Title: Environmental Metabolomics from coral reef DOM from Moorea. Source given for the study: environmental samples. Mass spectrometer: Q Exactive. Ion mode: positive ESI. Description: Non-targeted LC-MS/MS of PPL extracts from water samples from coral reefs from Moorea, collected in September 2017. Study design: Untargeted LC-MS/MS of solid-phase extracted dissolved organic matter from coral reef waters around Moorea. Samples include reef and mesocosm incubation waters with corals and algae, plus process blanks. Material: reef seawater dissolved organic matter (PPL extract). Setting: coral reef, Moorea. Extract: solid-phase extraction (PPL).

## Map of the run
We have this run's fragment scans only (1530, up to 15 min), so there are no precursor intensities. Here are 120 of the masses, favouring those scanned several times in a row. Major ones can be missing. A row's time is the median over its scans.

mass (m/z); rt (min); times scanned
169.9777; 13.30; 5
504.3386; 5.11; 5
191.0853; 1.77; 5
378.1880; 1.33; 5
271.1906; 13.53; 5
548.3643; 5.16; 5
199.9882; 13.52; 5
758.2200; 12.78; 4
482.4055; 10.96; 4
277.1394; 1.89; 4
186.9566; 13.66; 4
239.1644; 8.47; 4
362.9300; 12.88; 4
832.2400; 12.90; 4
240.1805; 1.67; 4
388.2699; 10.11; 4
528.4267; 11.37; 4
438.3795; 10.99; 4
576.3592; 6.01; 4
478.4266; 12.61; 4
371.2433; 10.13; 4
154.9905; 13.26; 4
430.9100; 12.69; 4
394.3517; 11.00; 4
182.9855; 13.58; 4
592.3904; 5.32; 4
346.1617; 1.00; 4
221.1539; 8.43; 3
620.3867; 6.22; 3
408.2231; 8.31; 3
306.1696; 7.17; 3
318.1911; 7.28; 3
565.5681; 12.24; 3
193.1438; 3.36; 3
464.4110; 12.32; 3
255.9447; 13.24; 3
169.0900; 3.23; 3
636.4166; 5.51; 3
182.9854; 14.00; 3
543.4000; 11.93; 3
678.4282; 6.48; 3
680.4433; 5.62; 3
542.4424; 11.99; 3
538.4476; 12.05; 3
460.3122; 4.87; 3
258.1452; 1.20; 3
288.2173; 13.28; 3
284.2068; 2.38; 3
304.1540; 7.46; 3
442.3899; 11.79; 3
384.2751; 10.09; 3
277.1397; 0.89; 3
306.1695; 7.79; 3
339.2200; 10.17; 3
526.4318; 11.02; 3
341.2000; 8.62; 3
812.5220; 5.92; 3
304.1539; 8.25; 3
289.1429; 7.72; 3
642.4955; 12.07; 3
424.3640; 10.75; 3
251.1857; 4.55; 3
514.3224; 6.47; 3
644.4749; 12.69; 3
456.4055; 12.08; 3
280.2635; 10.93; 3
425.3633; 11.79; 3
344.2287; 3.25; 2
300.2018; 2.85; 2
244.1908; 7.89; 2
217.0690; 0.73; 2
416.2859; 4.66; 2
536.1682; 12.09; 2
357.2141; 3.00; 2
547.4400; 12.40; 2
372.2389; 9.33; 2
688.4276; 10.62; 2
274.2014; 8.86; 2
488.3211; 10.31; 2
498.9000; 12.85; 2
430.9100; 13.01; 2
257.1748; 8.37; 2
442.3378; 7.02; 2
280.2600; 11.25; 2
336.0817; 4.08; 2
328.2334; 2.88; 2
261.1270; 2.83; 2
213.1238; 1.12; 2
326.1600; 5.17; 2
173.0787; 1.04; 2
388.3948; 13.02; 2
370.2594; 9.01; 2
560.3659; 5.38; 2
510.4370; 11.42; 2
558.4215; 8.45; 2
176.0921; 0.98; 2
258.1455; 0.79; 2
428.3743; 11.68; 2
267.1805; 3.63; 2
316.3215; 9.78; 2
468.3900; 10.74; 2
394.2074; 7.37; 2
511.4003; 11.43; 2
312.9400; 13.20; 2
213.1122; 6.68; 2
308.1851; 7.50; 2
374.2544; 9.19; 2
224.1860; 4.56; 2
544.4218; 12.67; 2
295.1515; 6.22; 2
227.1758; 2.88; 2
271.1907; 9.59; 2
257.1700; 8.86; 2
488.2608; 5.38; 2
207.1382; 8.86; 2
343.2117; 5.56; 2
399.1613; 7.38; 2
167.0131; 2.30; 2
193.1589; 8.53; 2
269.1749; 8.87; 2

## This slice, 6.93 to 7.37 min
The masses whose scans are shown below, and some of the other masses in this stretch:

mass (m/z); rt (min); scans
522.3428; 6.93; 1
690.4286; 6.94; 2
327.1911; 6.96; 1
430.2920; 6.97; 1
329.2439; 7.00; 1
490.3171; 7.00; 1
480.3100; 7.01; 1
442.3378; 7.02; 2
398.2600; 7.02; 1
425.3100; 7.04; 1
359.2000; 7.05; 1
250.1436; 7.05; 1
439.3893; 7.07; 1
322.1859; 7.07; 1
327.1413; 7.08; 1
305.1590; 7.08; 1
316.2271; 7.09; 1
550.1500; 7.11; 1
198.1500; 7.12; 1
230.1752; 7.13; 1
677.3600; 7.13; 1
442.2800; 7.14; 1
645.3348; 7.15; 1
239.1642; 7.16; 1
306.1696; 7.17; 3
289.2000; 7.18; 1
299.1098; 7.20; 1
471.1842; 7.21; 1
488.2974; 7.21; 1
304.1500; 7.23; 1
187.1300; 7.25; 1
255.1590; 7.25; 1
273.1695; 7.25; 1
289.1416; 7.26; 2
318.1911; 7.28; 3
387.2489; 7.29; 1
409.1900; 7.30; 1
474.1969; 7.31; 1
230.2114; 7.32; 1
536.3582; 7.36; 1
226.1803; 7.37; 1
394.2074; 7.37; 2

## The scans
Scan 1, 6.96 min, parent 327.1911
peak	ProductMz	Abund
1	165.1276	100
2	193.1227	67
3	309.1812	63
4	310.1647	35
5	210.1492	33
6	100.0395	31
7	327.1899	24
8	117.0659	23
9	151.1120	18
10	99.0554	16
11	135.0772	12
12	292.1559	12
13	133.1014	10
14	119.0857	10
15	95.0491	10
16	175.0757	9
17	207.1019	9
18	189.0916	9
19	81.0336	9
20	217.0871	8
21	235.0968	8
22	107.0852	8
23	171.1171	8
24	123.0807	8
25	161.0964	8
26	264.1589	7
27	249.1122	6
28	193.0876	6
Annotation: Fragment formulas: 310.1647 C16H24NO5+, 309.1812 C16H25N2O4+, 193.1227 C12H17O2+, 165.1276 C11H17O+. Formula only (level 4): C16H26N2O5, [M+H]+.

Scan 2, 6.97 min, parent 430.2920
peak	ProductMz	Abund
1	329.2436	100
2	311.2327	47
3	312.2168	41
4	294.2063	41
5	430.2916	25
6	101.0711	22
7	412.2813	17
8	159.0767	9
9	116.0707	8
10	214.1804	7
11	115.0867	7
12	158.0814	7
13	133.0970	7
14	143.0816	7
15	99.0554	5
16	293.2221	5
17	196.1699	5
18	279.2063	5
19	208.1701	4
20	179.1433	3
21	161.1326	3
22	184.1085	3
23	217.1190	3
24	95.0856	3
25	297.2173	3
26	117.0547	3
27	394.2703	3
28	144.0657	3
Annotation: Peaks explained: 412.2813 C21H38N3O5+, 329.2436 C17H33N2O4+, 312.2168 C17H30NO4+, 311.2327 C17H31N2O3+, 294.2063 C17H28NO3+, 101.0711 C4H9N2O+. C21H40N3O6+; most likely C21H39N3O6 as [M+H]+. No structure assigned. Confidence 0.75.

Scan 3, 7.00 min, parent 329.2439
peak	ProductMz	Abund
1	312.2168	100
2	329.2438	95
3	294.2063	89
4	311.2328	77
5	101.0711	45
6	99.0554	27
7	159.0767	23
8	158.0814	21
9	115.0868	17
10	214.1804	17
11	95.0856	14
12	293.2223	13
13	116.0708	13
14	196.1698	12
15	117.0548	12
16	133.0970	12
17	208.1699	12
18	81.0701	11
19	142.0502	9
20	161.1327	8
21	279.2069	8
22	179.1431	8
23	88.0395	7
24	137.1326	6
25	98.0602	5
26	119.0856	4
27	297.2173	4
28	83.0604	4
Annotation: The ion is C17H33N2O4+. Confidence 0.99. Class: Carboxylic acids and derivatives.

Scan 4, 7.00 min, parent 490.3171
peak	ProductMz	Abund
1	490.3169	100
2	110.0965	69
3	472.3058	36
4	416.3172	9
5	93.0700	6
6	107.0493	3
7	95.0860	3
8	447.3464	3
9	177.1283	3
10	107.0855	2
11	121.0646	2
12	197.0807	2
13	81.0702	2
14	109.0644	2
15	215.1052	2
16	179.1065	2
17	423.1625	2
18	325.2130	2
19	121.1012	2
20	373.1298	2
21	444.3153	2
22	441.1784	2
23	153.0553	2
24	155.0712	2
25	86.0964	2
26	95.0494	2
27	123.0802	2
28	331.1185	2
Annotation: Assigned product ions: 472.3058 C28H42NO5+, 416.3172 C26H42NO3+, 110.0965 C7H12N+, 107.0493 C7H7O+, 93.0700 C7H9+. The ion is C28H44NO6+. Confidence 1.00.

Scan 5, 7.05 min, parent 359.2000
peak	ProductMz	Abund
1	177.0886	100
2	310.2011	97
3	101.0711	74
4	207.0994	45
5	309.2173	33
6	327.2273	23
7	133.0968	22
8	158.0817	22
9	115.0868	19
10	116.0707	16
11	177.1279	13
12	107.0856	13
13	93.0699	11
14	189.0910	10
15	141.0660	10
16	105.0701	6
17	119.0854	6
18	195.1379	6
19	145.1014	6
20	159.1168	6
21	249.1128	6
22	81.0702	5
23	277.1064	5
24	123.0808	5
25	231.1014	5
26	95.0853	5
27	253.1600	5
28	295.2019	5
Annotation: Fragments with one fitting formula: 158.0817 C7H12NO3+, 133.0968 C5H13N2O2+, 116.0707 C5H10NO2+, 115.0868 C5H11N2O+, 101.0711 C4H9N2O+.

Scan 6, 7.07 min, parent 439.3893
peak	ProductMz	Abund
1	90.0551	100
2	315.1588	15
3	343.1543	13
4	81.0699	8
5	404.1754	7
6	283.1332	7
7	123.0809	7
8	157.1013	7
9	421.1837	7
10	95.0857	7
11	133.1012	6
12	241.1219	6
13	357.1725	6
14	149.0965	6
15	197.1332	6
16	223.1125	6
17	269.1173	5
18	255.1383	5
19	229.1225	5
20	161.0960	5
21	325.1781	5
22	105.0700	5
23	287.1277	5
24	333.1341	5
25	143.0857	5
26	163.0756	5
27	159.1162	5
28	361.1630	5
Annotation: Ranked ion formulas (unconfirmed): C26H51N2O3+, score 0.66. The first would be C26H50N2O3 as [M+H]+. If C26H51N2O3+: assigned ions: 157.1013 C12H13+, 133.1012 C10H13+, 123.0809 C8H11O+, 95.0857 C7H11+, 90.0551 C3H8NO2+, 81.0699 C6H9+.

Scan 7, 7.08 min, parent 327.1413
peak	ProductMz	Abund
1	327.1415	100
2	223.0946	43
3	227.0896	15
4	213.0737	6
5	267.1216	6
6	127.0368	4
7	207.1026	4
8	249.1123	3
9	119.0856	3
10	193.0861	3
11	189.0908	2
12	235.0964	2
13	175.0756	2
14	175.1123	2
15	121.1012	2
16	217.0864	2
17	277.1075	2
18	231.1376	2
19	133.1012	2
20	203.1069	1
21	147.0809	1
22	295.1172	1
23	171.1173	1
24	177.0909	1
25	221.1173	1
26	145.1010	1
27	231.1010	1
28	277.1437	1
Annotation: Fragment formulas: 227.0896 C9H16NaO5+, 223.0946 C10H16NaO4+, 213.0737 C8H14NaO5+. C14H24NaO7+; most likely C14H24O7 as [M+Na]+. No structure assigned. Confidence 0.96.

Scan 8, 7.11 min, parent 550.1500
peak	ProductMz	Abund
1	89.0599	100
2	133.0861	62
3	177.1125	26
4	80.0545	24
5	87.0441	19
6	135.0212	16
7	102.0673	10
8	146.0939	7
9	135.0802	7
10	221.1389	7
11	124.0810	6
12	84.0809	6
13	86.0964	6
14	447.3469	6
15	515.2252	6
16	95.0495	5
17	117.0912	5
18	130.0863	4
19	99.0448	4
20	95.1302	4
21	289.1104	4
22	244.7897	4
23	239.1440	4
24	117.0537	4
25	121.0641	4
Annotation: Ranked ion formulas (unconfirmed): C32H24NO8+, score 0.48. Fragments with one fitting formula: 135.0802 C9H11O+, 133.0861 C6H13O3+, 89.0599 C4H9O2+, 87.0441 C4H7O2+, 84.0809 C5H10N+. Commonly read as 133.0861 (polyethylene glycol unit), 89.0599 (polyethylene glycol unit), though other structures fit.

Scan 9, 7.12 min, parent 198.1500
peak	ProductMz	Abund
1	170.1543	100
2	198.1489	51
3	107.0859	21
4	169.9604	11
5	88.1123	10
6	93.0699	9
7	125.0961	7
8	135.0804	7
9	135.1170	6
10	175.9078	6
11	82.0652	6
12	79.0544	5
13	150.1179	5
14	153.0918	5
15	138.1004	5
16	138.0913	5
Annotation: Assigned product ions: 170.1543 C10H20NO+, 135.0804 C9H11O+, 125.0961 C8H13O+, 107.0859 C8H11+, 93.0699 C7H9+, 88.1123 C5H14N+. The ion is C11H20NO2+. May be an in-source fragment. Confidence 0.99.

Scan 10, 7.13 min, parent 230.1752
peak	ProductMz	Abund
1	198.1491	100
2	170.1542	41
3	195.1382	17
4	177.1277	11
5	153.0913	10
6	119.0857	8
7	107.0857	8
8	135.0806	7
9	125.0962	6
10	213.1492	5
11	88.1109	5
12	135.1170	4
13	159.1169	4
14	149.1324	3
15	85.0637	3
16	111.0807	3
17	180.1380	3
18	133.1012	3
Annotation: Peaks explained: 198.1491 C11H20NO2+, 195.1382 C12H19O2+, 177.1277 C12H17O+, 170.1542 C10H20NO+. The ion is C12H24NO3+. Confidence 1.00.

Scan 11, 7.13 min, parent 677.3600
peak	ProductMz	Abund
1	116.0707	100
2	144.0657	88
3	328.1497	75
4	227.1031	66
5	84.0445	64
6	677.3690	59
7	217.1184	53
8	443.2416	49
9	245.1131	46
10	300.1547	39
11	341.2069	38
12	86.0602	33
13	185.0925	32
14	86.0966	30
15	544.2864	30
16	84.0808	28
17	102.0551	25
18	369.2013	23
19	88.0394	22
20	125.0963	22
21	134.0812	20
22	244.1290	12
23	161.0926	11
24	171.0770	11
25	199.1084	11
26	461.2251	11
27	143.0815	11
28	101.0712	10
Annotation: Fragments with one fitting formula: 144.0657 C6H10NO3+, 116.0707 C5H10NO2+, 86.0966 C5H12N+, 86.0602 C4H8NO+, 84.0445 C4H6NO+. Commonly read as 86.0966 (leucine or isoleucine immonium), 84.0445 (glutamate or glutamine fragment), though other structures fit.

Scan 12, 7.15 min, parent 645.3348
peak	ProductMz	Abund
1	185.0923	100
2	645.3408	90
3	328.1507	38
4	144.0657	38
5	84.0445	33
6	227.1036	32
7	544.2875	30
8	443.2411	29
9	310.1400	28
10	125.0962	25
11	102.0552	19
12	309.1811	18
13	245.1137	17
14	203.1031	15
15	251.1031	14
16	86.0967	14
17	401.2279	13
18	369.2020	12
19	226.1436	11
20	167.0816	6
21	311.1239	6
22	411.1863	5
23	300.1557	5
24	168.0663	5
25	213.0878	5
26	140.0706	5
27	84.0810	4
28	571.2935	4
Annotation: Ranked ion formulas (unconfirmed): C29H49N4O12+, score 0.38. Fragments with one fitting formula: 144.0657 C6H10NO3+, 125.0962 C8H13O+, 102.0552 C4H8NO2+, 86.0967 C5H12N+, 84.0445 C4H6NO+. Commonly read as 84.0445 (glutamate or glutamine fragment), though other structures fit.

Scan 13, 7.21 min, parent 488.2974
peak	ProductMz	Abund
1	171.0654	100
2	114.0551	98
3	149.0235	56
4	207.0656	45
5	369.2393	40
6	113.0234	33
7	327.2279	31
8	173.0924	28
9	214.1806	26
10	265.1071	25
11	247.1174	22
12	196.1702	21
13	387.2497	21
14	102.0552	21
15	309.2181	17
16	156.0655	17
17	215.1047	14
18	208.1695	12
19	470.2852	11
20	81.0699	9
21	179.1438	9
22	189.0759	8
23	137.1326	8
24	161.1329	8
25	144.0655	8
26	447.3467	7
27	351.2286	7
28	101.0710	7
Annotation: Peaks explained: 369.2393 C19H33N2O5+, 207.0656 C11H11O4+, 171.0654 C8H11O4+, 149.0235 C8H5O3+, 114.0551 C5H8NO2+, 113.0234 C5H5O3+. Best ion formula, uncertain: C23H42N3O8+. Confidence 0.59.

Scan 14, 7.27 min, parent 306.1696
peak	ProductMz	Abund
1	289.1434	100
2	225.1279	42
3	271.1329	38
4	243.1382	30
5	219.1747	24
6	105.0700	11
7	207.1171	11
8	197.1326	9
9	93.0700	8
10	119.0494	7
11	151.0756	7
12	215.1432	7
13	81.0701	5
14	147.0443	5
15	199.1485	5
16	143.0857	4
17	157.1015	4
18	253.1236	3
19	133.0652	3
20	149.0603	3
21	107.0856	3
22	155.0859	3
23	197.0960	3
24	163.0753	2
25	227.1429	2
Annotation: Fragment formulas: 289.1434 C17H21O4+, 271.1329 C17H19O3+, 225.1279 C16H17O+. C17H24NO4+; most likely C17H20O4 as [M+NH4]+. No structure assigned. Confidence 0.99.

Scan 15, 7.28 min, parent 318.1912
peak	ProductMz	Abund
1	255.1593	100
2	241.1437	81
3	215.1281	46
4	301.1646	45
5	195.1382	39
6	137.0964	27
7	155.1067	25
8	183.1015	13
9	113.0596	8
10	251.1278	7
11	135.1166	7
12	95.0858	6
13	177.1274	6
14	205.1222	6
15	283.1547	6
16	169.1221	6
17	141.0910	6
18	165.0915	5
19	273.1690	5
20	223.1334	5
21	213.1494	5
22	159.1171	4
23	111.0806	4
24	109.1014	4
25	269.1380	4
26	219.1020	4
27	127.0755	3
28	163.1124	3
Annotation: C15H28NO6+; most likely C15H24O6 as [M+NH4]+. No structure assigned. Confidence 0.98.

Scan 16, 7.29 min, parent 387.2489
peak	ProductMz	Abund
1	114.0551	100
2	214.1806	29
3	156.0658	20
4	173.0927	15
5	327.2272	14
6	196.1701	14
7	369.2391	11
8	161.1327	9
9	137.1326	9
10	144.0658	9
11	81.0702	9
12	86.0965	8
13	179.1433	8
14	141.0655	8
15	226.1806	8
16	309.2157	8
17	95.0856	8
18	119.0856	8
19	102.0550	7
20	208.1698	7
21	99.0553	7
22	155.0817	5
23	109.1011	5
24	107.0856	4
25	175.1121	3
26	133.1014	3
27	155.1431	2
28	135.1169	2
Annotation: Fragment formulas: 214.1806 C12H24NO2+, 114.0551 C5H8NO2+. Best ion formula, uncertain: C19H35N2O6+. Confidence 0.66.

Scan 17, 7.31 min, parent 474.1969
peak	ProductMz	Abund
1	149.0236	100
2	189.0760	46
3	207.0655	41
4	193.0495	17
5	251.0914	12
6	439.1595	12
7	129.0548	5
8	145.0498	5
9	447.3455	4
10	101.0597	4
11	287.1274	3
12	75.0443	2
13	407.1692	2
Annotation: Peaks explained: 207.0655 C11H11O4+, 189.0760 C8H13O5+, 149.0236 C8H5O3+. C21H32NO11+; most likely C21H28O11 as [M+NH4]+. No structure assigned. Confidence 0.97.

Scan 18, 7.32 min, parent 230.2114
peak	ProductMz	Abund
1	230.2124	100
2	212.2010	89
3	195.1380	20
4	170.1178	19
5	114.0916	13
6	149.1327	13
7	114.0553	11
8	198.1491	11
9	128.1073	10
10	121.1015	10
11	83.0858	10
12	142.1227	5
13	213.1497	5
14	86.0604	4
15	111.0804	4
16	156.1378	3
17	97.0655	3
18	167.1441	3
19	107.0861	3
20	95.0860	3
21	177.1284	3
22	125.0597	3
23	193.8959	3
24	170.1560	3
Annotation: Peaks explained: 212.2010 C13H26NO+, 149.1327 C11H17+, 128.1073 C7H14NO+, 121.1015 C9H13+, 114.0916 C6H12NO+, 83.0858 C6H11+. C13H28NO2+; most likely C13H27NO2 as [M+H]+. No structure assigned. Confidence 0.72. Class: Fatty Acyls.
Structure candidates for C13H27NO2 [M+H]+, most likely first:
11-hydroxy-N,N-dimethylundecanamide, CN(C)C(=O)CCCCCCCCCCO, p=0.50
N-ethyl-11-hydroxyundecanamide, CCNC(=O)CCCCCCCCCCO, p=0.10
none of these, p=0.40

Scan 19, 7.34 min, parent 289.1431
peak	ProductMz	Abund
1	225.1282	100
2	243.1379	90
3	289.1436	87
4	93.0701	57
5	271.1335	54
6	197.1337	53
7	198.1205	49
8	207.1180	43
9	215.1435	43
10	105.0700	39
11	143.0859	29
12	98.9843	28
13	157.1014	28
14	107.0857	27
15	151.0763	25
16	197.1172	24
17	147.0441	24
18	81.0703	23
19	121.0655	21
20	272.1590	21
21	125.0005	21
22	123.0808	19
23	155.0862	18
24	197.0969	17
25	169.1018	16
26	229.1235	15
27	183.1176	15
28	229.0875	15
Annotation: Fragments: 243.1379 C16H19O2+, 225.1282 C16H17O+, 93.0701 C7H9+. The ion is C17H21O4+. Confidence 1.00.

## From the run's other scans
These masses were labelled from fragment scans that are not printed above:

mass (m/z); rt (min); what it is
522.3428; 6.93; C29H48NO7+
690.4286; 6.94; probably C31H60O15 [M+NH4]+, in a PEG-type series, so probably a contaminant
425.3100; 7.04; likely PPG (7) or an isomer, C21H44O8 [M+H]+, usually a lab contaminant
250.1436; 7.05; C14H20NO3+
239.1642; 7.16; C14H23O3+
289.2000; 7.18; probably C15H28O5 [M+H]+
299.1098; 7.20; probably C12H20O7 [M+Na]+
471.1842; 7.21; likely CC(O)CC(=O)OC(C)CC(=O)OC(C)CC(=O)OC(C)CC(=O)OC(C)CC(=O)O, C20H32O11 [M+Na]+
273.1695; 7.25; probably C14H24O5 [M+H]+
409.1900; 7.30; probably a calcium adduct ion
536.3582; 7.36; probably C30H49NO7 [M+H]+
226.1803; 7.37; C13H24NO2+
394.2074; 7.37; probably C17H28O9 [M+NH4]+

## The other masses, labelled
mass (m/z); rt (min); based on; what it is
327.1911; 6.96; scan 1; probably C16H26N2O5 [M+H]+
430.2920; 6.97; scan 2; probably C21H39N3O6 [M+H]+
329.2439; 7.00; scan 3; C17H33N2O4+
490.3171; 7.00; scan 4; C28H44NO6+
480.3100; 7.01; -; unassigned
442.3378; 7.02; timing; probably [M+NH4]+ of the molecule that gives 425.3100 (likely PPG (7) or an isomer), usually a lab contaminant
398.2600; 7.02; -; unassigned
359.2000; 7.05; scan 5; unassigned
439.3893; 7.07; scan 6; unassigned
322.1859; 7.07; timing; probably [M+NH4]+ of the molecule that gives 327.1413 (C14H24O7)
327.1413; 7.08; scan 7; probably C14H24O7 [M+Na]+
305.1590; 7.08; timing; probably [M+H]+ of the molecule that gives 327.1413 (C14H24O7)
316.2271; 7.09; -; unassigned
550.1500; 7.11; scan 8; unassigned
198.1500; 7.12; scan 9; C11H20NO2+
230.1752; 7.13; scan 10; C12H24NO3+
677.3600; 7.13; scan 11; unassigned
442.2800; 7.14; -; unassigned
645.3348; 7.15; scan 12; unassigned
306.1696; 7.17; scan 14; probably C17H20O4 [M+NH4]+
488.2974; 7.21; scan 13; tentatively C23H42N3O8+
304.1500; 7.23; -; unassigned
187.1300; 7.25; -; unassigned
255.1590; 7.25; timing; probably [M+H-H2O]+ of the molecule that gives 273.1695 (C14H24O5)
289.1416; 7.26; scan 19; C17H21O4+
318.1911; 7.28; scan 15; probably C15H24O6 [M+NH4]+
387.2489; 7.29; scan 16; tentatively C19H35N2O6+
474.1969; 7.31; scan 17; probably C21H28O11 [M+NH4]+
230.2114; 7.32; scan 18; probably C13H27NO2 [M+H]+

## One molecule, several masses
- At 7.04 min, 2 masses probably come from one molecule, likely PPG (7) or an isomer (C21H44O8), usually a lab contaminant: 425.3100 [M+H]+ and 442.3378 [M+NH4]+.
- At 7.08 min, 3 masses probably come from one molecule, C14H24O7: 327.1413 [M+Na]+, 305.1590 [M+H]+ and 322.1859 [M+NH4]+.
- At 7.25 min, 2 masses probably come from one molecule, C14H24O5: 273.1695 [M+H]+ and 255.1590 [M+H-H2O]+.